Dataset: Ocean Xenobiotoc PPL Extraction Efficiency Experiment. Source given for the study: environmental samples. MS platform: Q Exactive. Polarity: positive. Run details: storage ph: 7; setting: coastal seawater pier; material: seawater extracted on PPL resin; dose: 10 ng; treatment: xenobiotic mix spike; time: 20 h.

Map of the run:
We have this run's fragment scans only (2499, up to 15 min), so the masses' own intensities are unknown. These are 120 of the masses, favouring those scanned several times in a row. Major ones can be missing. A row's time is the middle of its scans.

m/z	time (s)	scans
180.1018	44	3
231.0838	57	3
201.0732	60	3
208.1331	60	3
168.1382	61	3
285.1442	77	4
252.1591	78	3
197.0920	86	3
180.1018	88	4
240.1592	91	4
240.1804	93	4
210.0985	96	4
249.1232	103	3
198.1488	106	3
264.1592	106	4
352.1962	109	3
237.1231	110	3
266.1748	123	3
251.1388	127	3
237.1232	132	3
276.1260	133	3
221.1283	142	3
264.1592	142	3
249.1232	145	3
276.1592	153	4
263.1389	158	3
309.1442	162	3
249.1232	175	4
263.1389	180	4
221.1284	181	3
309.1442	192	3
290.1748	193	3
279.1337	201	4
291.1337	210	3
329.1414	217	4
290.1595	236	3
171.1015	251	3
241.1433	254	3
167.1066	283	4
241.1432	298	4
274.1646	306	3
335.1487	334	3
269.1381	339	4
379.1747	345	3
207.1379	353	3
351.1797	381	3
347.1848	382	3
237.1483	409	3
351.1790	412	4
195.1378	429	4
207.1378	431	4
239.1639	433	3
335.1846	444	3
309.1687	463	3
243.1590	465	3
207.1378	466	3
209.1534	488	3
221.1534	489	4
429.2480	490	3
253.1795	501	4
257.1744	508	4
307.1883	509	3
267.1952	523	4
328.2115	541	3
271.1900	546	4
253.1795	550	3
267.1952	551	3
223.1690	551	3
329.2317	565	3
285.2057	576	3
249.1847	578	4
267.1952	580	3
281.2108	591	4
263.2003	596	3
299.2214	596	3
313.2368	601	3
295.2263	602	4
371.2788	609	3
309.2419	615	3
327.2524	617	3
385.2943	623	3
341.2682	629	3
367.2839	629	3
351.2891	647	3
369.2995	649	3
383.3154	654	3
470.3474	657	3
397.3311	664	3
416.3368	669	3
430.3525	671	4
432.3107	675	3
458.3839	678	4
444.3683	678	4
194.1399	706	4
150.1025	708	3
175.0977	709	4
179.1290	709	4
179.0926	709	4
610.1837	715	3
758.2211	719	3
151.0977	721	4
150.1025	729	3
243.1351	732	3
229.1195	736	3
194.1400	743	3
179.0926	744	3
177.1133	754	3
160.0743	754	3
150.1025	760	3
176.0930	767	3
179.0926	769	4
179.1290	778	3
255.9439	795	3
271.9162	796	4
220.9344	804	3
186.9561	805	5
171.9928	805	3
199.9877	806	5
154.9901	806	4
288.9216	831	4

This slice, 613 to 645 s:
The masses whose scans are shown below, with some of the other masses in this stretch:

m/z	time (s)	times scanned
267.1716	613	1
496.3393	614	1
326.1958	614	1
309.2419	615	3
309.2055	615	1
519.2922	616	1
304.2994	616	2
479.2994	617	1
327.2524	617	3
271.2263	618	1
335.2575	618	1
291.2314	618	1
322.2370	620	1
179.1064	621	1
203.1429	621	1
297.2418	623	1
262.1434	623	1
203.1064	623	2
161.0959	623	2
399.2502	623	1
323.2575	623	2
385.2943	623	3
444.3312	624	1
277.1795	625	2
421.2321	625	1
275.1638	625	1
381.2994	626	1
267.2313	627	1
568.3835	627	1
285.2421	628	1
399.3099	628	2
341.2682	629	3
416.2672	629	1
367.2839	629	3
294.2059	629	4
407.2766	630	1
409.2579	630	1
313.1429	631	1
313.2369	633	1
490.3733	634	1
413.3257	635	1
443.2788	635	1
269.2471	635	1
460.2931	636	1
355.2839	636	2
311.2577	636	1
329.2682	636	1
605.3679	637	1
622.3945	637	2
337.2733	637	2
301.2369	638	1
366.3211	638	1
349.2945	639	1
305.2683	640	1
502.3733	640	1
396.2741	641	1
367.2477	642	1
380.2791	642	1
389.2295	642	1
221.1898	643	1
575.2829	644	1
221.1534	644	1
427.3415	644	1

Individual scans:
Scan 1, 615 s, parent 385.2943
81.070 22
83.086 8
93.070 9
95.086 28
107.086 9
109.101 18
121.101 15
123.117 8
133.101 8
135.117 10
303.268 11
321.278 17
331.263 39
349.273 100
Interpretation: Ion formula C22H41O5+; adduct and structure open.

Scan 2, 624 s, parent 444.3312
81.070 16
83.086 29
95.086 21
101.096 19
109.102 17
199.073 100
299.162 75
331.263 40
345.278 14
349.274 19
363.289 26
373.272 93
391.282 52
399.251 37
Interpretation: Ion formula C24H46NO6+; adduct and structure open. This scan alone may not settle the call.

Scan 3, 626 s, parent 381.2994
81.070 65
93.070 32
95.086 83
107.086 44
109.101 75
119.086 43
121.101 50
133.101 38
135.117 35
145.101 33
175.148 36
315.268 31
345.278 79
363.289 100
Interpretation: Ion formula C23H41O4+; adduct and structure open. Estimated probability 0.99.
Peaks: 81.070 = C6H9+ | 93.070 = C7H9+ | 95.086 = C7H11+ | 107.086 = C8H11+ | 109.101 = C8H13+ | 119.086 = C9H11+ | 135.117 = C10H15+ | 145.101 = C11H13+ | 175.148 = C13H19+ | 315.268 = C22H35O+ | 345.278 = C23H37O2+ loss of 2 H2O

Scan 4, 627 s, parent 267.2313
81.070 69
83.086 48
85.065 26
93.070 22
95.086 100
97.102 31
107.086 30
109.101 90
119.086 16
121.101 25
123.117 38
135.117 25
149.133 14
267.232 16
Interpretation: Ion formula C17H31O2+; adduct and structure open. Estimated probability 0.99.
Peaks: 81.070 = C6H9+ | 83.086 = C6H11+ | 85.065 = C5H9O+ | 93.070 = C7H9+ | 95.086 = C7H11+ | 97.102 = C7H13+ | 107.086 = C8H11+ | 109.101 = C8H13+ | 119.086 = C9H11+ | 123.117 = C9H15+ | 135.117 = C10H15+ | 149.133 = C11H17+ | 267.232 = C17H31O2+ (precursor)

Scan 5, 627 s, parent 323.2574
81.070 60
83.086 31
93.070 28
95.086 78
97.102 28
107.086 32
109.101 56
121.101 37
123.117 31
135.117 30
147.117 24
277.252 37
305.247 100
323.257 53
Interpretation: Ion formula C20H35O3+; adduct and structure open. Estimated probability 0.98.
Peaks: 81.070 = C6H9+ | 83.086 = C6H11+ | 93.070 = C7H9+ | 95.086 = C7H11+ | 97.102 = C7H13+ | 107.086 = C8H11+ | 109.101 = C8H13+ | 123.117 = C9H15+ | 135.117 = C10H15+ | 147.117 = C11H15+ | 277.252 = C19H33O+ loss of CH2O2 | 323.257 = C20H35O3+ (precursor)

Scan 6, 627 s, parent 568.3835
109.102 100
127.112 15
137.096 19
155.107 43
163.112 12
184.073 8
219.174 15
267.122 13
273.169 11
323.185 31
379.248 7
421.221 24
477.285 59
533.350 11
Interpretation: C31H54NO8+; most likely C31H50O8 as [M+NH4]+. No structure assigned. Estimated probability 0.87.
Peaks: 109.102 = C8H13+ | 127.112 = C8H15O+ | 137.096 = C9H13O+ | 155.107 = C9H15O2+ | 163.112 = C11H15O+ | 219.174 = C15H23O+ | 267.122 = C14H19O5+ | 273.169 = C14H25O5+ | 323.185 = C18H27O5+ | 379.248 = C22H35O5+

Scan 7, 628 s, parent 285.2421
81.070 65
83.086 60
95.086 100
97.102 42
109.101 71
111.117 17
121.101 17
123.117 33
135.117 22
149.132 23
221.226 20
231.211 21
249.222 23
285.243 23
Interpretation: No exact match. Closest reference: 8-hydroxy-8-(3-octyloxiran-2-yl)octanoic acid, CCCCCCCCC1OC1C(O)CCCCCCC(=O)O ([M+H]+ 315.2530), shifted by -30.0106 (-CH2O). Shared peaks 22, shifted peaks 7. That gives C17H32O3 ([M+H]+). The formula is firmer than the structure.
Peaks: 81.070 = C6H9+ | 83.086 = C6H11+ | 95.086 = C7H11+ | 97.102 = C7H13+ | 109.101 = C8H13+ | 111.117 = C8H15+ | 123.117 = C9H15+ | 135.117 = C10H15+ | 149.132 = C11H17+ | 221.226 = C16H29+ loss of CH2O2 + H2O | 231.211 = C17H27+ loss of 3 H2O | 249.222 = C17H29O+ loss of 2 H2O | 285.243 = C17H33O3+ (precursor)

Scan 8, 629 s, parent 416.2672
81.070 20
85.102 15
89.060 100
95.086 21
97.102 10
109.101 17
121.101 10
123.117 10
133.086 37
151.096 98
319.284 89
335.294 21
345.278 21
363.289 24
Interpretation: [M+NH4]+ of C18H38O7S; probably 2-[2-(2-dodecoxyethoxy)ethoxy]ethyl hydrogen sulfate, CCCCCCCCCCCCOCCOCCOCCOS(=O)(=O)O or a near isomer. Estimated probability 0.72.
Peaks: 81.070 = C6H9+ | 85.102 = C6H13+ | 89.060 = C4H9O2+ | 95.086 = C7H11+ | 97.102 = C7H13+ | 109.101 = C8H13+ | 123.117 = C9H15+ | 151.096 = C6H15O4+ | 319.284 = C18H39O4+ loss of H3NO3S

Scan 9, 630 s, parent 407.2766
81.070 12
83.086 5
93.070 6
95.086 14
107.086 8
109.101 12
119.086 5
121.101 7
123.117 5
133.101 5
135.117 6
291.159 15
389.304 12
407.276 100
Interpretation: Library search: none. No formula scored well. Fragments with one fitting formula: 135.117 C10H15+, 123.117 C9H15+, 119.086 C9H11+, 109.101 C8H13+, 107.086 C8H11+, 95.086 C7H11+, 93.070 C7H9+, 83.086 C6H11+, 81.070 C6H9+.

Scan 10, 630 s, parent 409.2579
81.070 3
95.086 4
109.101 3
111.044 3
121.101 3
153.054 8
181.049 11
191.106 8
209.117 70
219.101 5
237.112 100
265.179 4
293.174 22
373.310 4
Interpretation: C23H37O6+; most likely C23H36O6 as [M+H]+. No structure assigned. Estimated probability 0.84.
Peaks: 95.086 = C7H11+ | 153.054 = C8H9O3+ | 181.049 = C9H9O4+ | 191.106 = C12H15O2+ | 209.117 = C12H17O3+ | 219.101 = C13H15O3+ | 237.112 = C13H17O4+ | 293.174 = C17H25O4+

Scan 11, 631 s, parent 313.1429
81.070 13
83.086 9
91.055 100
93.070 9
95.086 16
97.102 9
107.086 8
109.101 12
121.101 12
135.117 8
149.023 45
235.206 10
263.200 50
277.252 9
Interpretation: [M+H]+ of C19H20O4; a weak lead is Benzyl butyl phthalate, CCCCOC(=O)c1ccccc1C(=O)OCc1ccccc1 or something close to it. Estimated probability 0.65.
Peaks: 81.070 = C6H9+ | 83.086 = C6H11+ | 91.055 = C7H7+ | 93.070 = C7H9+ | 95.086 = C7H11+ | 97.102 = C7H13+ | 107.086 = C8H11+ | 109.101 = C8H13+ | 135.117 = C10H15+ | 149.023 = C8H5O3+

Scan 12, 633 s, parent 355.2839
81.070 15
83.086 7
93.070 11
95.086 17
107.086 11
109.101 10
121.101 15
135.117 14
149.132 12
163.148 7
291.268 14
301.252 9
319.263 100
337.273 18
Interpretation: Ion formula C21H39O4+; adduct and structure open. Estimated probability 1.00.
Peaks: 81.070 = C6H9+ | 83.086 = C6H11+ | 93.070 = C7H9+ | 95.086 = C7H11+ | 107.086 = C8H11+ | 109.101 = C8H13+ | 135.117 = C10H15+ | 149.132 = C11H17+ | 163.148 = C12H19+ | 301.252 = C21H33O+ loss of 3 H2O | 319.263 = C21H35O2+ loss of 2 H2O

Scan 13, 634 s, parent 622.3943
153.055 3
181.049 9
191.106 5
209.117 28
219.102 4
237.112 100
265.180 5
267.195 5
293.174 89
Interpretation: Tentative composition C34H56NO9+. Estimated probability 0.55.
Peaks: 181.049 = C9H9O4+ | 191.106 = C12H15O2+ | 209.117 = C12H17O3+ | 219.102 = C13H15O3+ | 237.112 = C13H17O4+ | 265.180 = C16H25O3+ | 267.195 = C16H27O3+ | 293.174 = C17H25O4+

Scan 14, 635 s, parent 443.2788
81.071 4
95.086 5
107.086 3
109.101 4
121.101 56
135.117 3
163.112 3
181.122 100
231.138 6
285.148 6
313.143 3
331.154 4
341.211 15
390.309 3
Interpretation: Ion formula C27H39O5+; adduct and structure open. Estimated probability 0.97.
Peaks: 95.086 = C7H11+ | 109.101 = C8H13+ | 181.122 = C11H17O2+ | 231.138 = C15H19O2+ | 285.148 = C18H21O3+ | 341.211 = C22H29O3+

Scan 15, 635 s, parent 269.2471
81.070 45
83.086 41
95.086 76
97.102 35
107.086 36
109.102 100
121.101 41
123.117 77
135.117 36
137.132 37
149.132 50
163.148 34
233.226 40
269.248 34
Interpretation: C17H33O2+; most likely C17H32O2 as [M+H]+. No structure assigned. Estimated probability 0.83.
Peaks: 81.070 = C6H9+ | 83.086 = C6H11+ | 95.086 = C7H11+ | 97.102 = C7H13+ | 107.086 = C8H11+ | 109.102 = C8H13+ | 123.117 = C9H15+ | 135.117 = C10H15+ | 137.132 = C10H17+ | 233.226 = C17H29+ loss of 2 H2O | 269.248 = C17H33O2+ (precursor)

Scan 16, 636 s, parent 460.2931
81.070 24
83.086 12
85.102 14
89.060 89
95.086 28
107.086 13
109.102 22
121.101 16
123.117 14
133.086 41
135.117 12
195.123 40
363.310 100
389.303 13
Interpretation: C20H46NO8S+; most likely C20H42O8S as [M+NH4]+. No structure assigned. This scan alone may not settle the call. Estimated probability 0.82.
Candidates for C20H42O8S [M+NH4]+, with the chance of each: CCCCCCCCCCCCOCCOCCOCCOCCOS(=O)(=O)O 44% | other 56%
Peaks: 81.070 = C6H9+ | 83.086 = C6H11+ | 85.102 = C6H13+ | 89.060 = C4H9O2+ | 95.086 = C7H11+ | 107.086 = C8H11+ | 109.102 = C8H13+ | 123.117 = C9H15+ | 135.117 = C10H15+ | 195.123 = C8H19O5+ | 363.310 = C20H43O5+ loss of H3NO3S

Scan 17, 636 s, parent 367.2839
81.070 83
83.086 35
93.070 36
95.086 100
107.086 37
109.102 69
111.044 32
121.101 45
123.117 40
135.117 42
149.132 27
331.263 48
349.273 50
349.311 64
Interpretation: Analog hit: FA 20:2 | [M+H]+ | delta +58.0055 | +C2H2O2. 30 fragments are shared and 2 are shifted. That gives C22H38O4 ([M+H]+). The formula is firmer than the structure.
Peaks: 81.070 = C6H9+ | 83.086 = C6H11+ | 93.070 = C7H9+ | 95.086 = C7H11+ | 107.086 = C8H11+ | 109.102 = C8H13+ | 123.117 = C9H15+ | 135.117 = C10H15+ | 149.132 = C11H17+ | 331.263 = C22H35O2+ loss of 2 H2O

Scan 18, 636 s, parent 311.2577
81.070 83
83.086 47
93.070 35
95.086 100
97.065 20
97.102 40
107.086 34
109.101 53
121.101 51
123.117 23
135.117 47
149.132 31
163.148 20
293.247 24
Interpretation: Ion formula C19H35O3+; adduct and structure open. Estimated probability 1.00.
Peaks: 81.070 = C6H9+ | 83.086 = C6H11+ | 93.070 = C7H9+ | 95.086 = C7H11+ | 97.065 = C6H9O+ | 97.102 = C7H13+ | 107.086 = C8H11+ | 109.101 = C8H13+ | 123.117 = C9H15+ | 135.117 = C10H15+ | 149.132 = C11H17+ | 163.148 = C12H19+

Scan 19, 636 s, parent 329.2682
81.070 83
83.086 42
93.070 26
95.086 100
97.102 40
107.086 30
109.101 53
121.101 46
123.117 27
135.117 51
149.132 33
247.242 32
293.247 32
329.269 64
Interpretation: Likely the lipid MG 16:1 (C19H36O4, [M+H]+). Estimated probability 0.88.
Peaks: 81.070 = C6H9+ | 83.086 = C6H11+ | 93.070 = C7H9+ | 95.086 = C7H11+ | 97.102 = C7H13+ | 107.086 = C8H11+ | 109.101 = C8H13+ | 123.117 = C9H15+ | 135.117 = C10H15+ | 149.132 = C11H17+ | 247.242 = C18H31+ | 293.247 = C19H33O2+ loss of 2 H2O | 329.269 = C19H37O4+ (precursor)

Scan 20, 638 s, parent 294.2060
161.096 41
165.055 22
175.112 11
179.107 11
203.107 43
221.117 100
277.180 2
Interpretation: Ion formula C17H28NO3+; adduct and structure open. Estimated probability 1.00. Likely class: Benzene and substituted derivatives.
Peaks: 161.096 = C11H13O+ | 165.055 = C9H9O3+ | 175.112 = C12H15O+ | 179.107 = C11H15O2+ | 221.117 = C13H17O3+ loss of C4H11N

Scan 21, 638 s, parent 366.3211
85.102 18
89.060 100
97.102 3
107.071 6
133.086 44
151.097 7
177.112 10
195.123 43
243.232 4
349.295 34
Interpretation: C19H44NO5+; most likely C19H40O5 as [M+NH4]+. No structure assigned. Estimated probability 0.99. Likely class: Organooxygen compounds.
Candidates for C19H40O5 [M+NH4]+, with the chance of each: 2-[2-[2-(2-undecoxyethoxy)ethoxy]ethoxy]ethanol, CCCCCCCCCCCOCCOCCOCCOCCO 49% | other 51%
Peaks: 85.102 = C6H13+ | 107.071 = C4H11O3+ | 151.097 = C6H15O4+ | 195.123 = C8H19O5+ | 349.295 = C19H41O5+ loss of NH3

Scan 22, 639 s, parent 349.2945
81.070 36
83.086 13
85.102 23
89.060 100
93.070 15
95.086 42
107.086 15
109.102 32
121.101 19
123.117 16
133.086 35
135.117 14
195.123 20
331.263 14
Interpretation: Appears at about the same time as scan 21, and the two masses fit one molecule, C19H40O5, as [M+NH4]+ there and [M+H]+ here. The ion is then C19H41O5+.
Candidates for C19H40O5 [M+H]+, with the chance of each: 2-[2-[2-(2-undecoxyethoxy)ethoxy]ethoxy]ethanol, CCCCCCCCCCCOCCOCCOCCOCCO 11% | other 89%
Peaks: 81.070 = C6H9+ | 83.086 = C6H11+ | 85.102 = C6H13+ | 93.070 = C7H9+ | 95.086 = C7H11+ | 107.086 = C8H11+ | 109.102 = C8H13+ | 123.117 = C9H15+ | 135.117 = C10H15+ | 195.123 = C8H19O5+

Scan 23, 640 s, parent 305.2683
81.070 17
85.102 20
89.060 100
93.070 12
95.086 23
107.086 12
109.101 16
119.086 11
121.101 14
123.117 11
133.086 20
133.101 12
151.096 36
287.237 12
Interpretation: C17H37O4+; most likely C17H36O4 as [M+H]+. No structure assigned. Estimated probability 0.96. Likely class: Organooxygen compounds.
Candidates for C17H36O4 [M+H]+, with the chance of each: 2-[2-(2-undecoxyethoxy)ethoxy]ethanol, CCCCCCCCCCCOCCOCCOCCO 41% | other 59%
Peaks: 81.070 = C6H9+ | 85.102 = C6H13+ | 93.070 = C7H9+ | 95.086 = C7H11+ | 107.086 = C8H11+ | 109.101 = C8H13+ | 119.086 = C9H11+ | 123.117 = C9H15+ | 151.096 = C6H15O4+

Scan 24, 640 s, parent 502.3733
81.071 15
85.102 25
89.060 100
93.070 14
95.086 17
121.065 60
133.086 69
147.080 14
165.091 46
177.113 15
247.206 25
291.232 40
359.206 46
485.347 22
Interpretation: Ion formula C27H52NO7+; adduct and structure open. Estimated probability 1.00. Likely class: Benzene and substituted derivatives.
Peaks: 81.071 = C6H9+ | 85.102 = C6H13+ | 93.070 = C7H9+ | 95.086 = C7H11+ | 121.065 = C8H9O+ | 147.080 = C10H11O+ | 165.091 = C10H13O2+ | 247.206 = C17H27O+ | 359.206 = C18H31O7+ | 485.347 = C27H49O7+ loss of NH3

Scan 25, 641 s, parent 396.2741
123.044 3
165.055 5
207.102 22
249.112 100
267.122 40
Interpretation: Tentative composition C22H38NO5+. Much of the strong signal is not assigned to this ion.

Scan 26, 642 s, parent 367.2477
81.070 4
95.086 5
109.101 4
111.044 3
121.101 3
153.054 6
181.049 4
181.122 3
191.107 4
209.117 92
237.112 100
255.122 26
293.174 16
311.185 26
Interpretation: C21H35O5+; most likely C21H34O5 as [M+H]+. No structure assigned. Estimated probability 0.87.
Peaks: 95.086 = C7H11+ | 153.054 = C8H9O3+ | 181.049 = C9H9O4+ | 209.117 = C12H17O3+ | 237.112 = C13H17O4+ | 255.122 = C13H19O5+ | 293.174 = C17H25O4+ loss of C4H10O

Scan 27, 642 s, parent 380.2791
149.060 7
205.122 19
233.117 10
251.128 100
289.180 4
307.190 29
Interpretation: C22H38NO4+; most likely C22H34O4 as [M+NH4]+. No structure assigned. Estimated probability 0.97.
Peaks: 149.060 = C9H9O2+ | 205.122 = C13H17O2+ | 251.128 = C14H19O4+ | 307.190 = C18H27O4+ loss of C4H11N

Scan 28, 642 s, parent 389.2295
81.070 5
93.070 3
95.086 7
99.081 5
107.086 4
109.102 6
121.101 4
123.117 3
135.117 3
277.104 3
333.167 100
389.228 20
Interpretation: Comes out with scan 26, and together they fit one molecule, C21H34O5, as [M+H]+ there and [M+Na]+ here. That would make the ion C21H34NaO5+.
Peaks: 81.070 = C6H9+ | 95.086 = C7H11+ | 99.081 = C6H11O+ | 109.102 = C8H13+ | 333.167 = C17H26NaO5+ loss of C4H8 | 389.228 = C21H34NaO5+ (precursor)

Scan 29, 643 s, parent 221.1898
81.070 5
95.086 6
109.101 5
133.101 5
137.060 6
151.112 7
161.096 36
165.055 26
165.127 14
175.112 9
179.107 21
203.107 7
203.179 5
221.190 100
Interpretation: C15H25O+; most likely C15H24O as [M+H]+. No structure assigned.

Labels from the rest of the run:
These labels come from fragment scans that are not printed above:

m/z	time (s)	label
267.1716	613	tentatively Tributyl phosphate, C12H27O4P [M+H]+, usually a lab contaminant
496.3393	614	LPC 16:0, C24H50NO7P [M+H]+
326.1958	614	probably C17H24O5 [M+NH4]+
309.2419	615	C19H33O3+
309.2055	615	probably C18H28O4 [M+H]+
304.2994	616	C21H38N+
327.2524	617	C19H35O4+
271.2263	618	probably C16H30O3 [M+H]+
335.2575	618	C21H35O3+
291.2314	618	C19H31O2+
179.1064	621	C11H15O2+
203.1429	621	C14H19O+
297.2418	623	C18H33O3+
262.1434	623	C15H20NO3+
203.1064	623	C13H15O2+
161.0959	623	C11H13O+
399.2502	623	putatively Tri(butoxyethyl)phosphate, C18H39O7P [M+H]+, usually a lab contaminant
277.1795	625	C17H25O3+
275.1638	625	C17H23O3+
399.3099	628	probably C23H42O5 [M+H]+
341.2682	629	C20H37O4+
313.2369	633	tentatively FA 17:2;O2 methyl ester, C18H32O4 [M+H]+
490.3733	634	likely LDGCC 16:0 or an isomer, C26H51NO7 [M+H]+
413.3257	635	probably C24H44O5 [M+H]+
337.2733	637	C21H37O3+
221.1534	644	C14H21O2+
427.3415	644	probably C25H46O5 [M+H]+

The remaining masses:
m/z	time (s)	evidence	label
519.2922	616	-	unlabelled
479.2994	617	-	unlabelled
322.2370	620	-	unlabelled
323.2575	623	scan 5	C20H35O3+
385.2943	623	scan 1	probably C22H41O5+
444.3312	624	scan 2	probably C24H46NO6+
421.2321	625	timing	probably [M+Na]+ of the molecule that gives 399.2502 (putatively Tri(butoxyethyl)phosphate), usually a lab contaminant
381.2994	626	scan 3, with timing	probably [M+H-H2O]+ of the molecule that gives 399.3099 (C23H42O5)
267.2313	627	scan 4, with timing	probably [M+H-H2O]+ of the molecule that gives 285.2421 (C17H32O3)
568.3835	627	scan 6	probably C31H50O8 [M+NH4]+
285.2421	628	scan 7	probably C17H32O3 [M+H]+
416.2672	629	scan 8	likely 2-[2-(2-dodecoxyethoxy)ethoxy]ethyl hydrogen sulfate or an isomer, C18H38O7S [M+NH4]+, usually a lab contaminant
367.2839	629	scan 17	probably C22H38O4 [M+H]+
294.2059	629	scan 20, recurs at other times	C17H28NO3+ (perhaps background, or a peak's tail)
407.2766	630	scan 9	unlabelled
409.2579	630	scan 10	probably C23H36O6 [M+H]+
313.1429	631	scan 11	tentatively Benzyl butyl phthalate or an isomer, C19H20O4 [M+H]+, usually a lab contaminant
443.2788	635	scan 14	C27H39O5+
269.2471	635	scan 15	probably C17H32O2 [M+H]+
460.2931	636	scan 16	probably C20H42O8S [M+NH4]+
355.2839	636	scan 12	C21H39O4+
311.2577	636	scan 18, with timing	probably [M+H-H2O]+ of the molecule that gives 329.2682 (likely MG 16:1)
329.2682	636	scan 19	likely MG 16:1, C19H36O4 [M+H]+
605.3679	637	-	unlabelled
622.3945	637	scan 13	tentatively C34H56NO9+
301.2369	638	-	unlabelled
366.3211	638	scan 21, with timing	probably [M+NH4]+ of the molecule that gives 349.2945 (C19H40O5)
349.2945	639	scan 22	probably C19H40O5 [M+H]+
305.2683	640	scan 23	probably C17H36O4 [M+H]+
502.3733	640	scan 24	C27H52NO7+
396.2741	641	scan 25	tentatively C22H38NO5+ (the spectrum may be mixed)
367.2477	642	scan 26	probably C21H34O5 [M+H]+
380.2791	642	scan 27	probably C22H34O4 [M+NH4]+
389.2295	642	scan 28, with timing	probably [M+Na]+ of the molecule that gives 367.2477 (C21H34O5)
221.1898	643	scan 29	probably C15H24O [M+H]+
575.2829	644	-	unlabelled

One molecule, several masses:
- At 623 s, 2 masses probably come from one molecule, putatively Tri(butoxyethyl)phosphate (C18H39O7P), usually a lab contaminant: 399.2502 [M+H]+ and 421.2321 [M+Na]+.
- At 628 s, 2 masses probably come from one molecule, C17H32O3: 285.2421 [M+H]+ and 267.2313 [M+H-H2O]+.
- At 628 s, 2 masses probably come from one molecule, C23H42O5: 399.3099 [M+H]+ and 381.2994 [M+H-H2O]+.
- At 636 s, 2 masses probably come from one molecule, likely MG 16:1 (C19H36O4): 329.2682 [M+H]+ and 311.2577 [M+H-H2O]+.
- At 639 s, 2 masses probably come from one molecule, C19H40O5: 349.2945 [M+H]+ and 366.3211 [M+NH4]+.
- At 642 s, 2 masses probably come from one molecule, C21H34O5: 367.2477 [M+H]+ and 389.2295 [M+Na]+.